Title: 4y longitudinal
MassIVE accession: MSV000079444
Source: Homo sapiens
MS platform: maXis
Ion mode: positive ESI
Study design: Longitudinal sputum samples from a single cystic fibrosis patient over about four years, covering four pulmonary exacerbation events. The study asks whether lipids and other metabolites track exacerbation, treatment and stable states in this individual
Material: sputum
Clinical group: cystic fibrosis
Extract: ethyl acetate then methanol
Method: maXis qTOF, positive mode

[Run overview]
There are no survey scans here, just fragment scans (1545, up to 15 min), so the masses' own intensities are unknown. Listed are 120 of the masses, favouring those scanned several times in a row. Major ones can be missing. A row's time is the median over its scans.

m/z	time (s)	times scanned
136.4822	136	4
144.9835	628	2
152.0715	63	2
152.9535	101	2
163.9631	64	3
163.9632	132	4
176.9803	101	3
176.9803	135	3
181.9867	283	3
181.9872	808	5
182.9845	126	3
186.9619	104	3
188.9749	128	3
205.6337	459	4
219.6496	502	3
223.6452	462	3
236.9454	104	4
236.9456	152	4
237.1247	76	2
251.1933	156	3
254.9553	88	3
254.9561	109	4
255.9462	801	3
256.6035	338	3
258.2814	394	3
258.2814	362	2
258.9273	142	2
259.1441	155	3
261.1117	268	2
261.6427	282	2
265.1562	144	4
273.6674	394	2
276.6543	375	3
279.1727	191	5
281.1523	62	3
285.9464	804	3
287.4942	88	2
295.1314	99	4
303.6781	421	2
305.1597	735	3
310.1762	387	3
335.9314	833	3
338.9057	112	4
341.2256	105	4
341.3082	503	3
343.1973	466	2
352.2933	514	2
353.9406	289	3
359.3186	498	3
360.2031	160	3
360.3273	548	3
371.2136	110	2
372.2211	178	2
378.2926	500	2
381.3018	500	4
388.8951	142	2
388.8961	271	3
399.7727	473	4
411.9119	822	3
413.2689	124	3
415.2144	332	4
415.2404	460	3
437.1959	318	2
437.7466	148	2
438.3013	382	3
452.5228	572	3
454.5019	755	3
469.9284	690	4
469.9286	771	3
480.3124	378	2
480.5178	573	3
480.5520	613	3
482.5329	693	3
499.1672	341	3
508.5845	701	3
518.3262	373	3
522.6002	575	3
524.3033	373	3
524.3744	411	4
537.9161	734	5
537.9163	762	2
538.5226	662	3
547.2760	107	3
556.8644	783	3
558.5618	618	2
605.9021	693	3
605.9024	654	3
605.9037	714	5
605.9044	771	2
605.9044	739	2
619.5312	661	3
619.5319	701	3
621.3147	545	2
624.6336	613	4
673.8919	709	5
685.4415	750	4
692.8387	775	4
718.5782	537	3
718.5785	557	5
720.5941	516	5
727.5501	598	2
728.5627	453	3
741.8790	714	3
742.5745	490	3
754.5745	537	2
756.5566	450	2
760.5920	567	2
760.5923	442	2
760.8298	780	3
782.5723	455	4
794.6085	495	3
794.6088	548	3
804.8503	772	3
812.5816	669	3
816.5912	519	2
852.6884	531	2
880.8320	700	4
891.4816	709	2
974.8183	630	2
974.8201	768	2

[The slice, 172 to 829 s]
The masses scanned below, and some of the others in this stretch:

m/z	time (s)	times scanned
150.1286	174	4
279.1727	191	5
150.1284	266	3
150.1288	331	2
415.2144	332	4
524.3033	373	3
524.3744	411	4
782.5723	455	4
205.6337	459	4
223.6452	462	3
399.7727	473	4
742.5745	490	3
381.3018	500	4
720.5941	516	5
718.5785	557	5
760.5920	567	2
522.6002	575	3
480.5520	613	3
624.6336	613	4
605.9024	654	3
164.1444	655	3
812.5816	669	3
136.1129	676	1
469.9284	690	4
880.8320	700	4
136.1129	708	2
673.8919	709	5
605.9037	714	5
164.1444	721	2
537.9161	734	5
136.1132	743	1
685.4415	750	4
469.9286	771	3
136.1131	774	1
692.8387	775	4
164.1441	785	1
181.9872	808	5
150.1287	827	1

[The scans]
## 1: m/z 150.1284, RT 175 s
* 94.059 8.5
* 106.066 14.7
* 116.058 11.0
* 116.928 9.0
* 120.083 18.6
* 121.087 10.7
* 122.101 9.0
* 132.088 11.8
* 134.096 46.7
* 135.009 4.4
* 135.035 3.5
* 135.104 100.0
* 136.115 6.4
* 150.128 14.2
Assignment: Ion formula C10H16N+; adduct and structure open. Estimated probability 1.00.

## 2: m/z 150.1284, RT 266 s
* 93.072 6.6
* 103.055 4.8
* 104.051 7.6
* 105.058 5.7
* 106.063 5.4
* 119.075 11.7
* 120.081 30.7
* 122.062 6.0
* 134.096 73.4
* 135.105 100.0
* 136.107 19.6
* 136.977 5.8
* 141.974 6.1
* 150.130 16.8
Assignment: Ion formula C10H16N+; adduct and structure open. Estimated probability 1.00.

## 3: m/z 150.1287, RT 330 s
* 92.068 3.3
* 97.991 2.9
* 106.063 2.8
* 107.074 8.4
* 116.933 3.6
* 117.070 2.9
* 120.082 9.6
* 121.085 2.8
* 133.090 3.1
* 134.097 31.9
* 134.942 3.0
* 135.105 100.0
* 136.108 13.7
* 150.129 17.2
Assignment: Ion formula C10H16N+; adduct and structure open. Estimated probability 1.00.

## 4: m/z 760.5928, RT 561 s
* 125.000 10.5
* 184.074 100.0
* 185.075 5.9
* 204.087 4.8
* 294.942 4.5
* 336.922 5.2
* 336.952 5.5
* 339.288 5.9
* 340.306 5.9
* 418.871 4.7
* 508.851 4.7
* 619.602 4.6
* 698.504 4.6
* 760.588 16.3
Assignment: [M+H]+ of PC 34:1, C42H82NO8P. Estimated probability 0.94.

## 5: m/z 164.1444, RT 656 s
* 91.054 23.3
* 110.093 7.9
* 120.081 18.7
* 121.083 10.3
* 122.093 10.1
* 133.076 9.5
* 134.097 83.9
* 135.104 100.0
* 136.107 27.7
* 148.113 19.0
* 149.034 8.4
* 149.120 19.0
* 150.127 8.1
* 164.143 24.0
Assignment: C11H18N+; most likely C11H17N as [M+H]+. No structure assigned. Estimated probability 0.97.

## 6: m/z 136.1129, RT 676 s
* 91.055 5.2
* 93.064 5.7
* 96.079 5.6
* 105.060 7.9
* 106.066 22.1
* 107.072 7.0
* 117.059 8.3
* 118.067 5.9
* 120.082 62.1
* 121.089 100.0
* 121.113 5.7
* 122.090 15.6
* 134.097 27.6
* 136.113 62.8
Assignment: Ion formula C9H14N+; adduct and structure open. Estimated probability 1.00. Likely class: Pyridines and derivatives.

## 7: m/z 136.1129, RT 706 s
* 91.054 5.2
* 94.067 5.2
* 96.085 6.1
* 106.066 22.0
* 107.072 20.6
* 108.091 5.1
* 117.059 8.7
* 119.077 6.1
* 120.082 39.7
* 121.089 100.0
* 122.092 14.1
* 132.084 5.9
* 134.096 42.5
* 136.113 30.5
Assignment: Ion formula C9H14N+; adduct and structure open. Estimated probability 1.00. Likely class: Pyridines and derivatives.

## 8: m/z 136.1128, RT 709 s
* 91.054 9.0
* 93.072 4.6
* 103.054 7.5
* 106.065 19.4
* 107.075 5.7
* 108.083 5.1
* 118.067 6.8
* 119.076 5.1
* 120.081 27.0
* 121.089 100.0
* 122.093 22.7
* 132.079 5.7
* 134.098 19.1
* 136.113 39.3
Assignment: Ion formula C9H14N+; adduct and structure open. Estimated probability 1.00. Likely class: Pyridines and derivatives.

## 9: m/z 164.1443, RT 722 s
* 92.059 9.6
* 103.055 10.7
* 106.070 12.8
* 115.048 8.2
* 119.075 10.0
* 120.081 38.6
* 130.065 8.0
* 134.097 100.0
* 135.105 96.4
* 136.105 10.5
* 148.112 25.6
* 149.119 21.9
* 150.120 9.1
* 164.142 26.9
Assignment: C11H18N+; most likely C11H17N as [M+H]+. No structure assigned. Estimated probability 0.97.

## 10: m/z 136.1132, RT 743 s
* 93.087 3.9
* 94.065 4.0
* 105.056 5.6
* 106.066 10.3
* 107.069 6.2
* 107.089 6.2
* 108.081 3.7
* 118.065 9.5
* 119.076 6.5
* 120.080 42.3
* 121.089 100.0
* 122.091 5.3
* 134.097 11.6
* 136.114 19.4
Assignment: Ion formula C9H14N+; adduct and structure open. Estimated probability 1.00.

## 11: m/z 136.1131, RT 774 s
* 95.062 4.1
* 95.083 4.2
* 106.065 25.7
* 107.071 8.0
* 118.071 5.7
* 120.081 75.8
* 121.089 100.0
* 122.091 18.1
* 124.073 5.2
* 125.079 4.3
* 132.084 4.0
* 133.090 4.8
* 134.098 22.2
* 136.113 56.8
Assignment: Ion formula C9H14N+; adduct and structure open. Estimated probability 1.00.

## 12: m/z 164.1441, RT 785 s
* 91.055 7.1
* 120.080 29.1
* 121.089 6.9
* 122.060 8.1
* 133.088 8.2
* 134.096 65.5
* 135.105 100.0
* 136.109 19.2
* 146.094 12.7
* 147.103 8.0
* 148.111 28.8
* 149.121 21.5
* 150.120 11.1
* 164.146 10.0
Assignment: C11H18N+; most likely C11H17N as [M+H]+. No structure assigned. Estimated probability 0.97. Likely class: Pyridines and derivatives.

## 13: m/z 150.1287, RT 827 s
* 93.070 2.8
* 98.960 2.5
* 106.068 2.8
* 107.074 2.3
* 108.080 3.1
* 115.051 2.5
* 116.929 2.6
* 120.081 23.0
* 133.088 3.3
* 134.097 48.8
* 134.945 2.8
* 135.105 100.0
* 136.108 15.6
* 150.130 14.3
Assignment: Ion formula C10H16N+; adduct and structure open. Estimated probability 1.00.

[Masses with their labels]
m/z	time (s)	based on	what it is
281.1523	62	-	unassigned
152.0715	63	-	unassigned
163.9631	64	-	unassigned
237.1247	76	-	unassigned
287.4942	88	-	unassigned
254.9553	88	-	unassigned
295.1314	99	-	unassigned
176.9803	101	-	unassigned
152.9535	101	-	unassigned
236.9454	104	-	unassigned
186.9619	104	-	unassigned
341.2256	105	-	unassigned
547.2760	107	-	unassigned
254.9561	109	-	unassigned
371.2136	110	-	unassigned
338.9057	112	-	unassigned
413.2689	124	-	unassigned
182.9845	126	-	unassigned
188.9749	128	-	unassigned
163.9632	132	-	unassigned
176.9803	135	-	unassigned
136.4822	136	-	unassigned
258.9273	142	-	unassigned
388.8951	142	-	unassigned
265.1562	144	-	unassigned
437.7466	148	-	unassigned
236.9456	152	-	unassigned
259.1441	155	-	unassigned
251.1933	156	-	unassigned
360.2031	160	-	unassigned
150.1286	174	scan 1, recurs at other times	C10H16N+ (perhaps background, or a peak's tail)
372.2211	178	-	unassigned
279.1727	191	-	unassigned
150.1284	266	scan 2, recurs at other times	C10H16N+ (perhaps background, or a peak's tail)
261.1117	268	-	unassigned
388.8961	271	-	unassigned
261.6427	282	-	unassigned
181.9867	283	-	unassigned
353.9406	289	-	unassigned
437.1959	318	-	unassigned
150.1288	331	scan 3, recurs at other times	C10H16N+ (perhaps background, or a peak's tail)
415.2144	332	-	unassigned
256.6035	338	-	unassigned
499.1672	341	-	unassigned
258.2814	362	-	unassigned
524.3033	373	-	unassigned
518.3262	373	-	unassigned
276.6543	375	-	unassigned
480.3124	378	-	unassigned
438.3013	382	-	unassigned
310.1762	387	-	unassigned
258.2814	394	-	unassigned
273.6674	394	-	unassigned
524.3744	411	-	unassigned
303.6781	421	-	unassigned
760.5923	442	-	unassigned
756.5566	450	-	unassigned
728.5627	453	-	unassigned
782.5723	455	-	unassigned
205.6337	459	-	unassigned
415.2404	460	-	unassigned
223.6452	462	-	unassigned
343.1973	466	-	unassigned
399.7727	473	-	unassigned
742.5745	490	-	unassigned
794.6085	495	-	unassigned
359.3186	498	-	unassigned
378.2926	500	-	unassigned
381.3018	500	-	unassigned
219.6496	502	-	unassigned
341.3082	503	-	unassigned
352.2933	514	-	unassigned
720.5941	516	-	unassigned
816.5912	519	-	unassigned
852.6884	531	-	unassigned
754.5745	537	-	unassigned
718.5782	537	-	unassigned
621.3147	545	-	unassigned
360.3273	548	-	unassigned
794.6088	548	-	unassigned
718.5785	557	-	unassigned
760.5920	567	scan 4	PC 34:1, C42H82NO8P [M+H]+
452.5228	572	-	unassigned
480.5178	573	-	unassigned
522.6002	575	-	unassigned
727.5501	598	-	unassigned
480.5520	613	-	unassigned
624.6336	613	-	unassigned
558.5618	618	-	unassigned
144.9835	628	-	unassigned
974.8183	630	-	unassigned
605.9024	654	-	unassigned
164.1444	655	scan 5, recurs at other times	probably C11H17N [M+H]+ (perhaps background, or a peak's tail)
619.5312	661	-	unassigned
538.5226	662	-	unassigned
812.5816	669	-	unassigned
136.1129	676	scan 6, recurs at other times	C9H14N+ (perhaps background, or a peak's tail)
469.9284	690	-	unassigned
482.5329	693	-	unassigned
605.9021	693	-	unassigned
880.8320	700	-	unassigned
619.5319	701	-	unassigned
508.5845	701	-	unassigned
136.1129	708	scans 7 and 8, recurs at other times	C9H14N+ (perhaps background, or a peak's tail)
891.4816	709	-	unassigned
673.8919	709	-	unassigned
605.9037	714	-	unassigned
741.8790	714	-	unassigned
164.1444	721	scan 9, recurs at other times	probably C11H17N [M+H]+ (perhaps background, or a peak's tail)
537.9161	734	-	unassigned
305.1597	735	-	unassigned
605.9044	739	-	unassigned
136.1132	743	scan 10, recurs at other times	C9H14N+ (perhaps background, or a peak's tail)
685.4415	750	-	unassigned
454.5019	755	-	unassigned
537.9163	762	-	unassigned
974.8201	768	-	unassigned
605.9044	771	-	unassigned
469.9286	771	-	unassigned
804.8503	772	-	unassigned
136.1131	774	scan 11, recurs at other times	C9H14N+ (perhaps background, or a peak's tail)
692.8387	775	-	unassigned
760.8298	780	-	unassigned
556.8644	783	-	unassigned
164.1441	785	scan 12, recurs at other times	probably C11H17N [M+H]+ (perhaps background, or a peak's tail)
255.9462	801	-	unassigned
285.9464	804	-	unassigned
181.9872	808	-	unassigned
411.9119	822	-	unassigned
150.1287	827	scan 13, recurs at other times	C10H16N+ (perhaps background, or a peak's tail)
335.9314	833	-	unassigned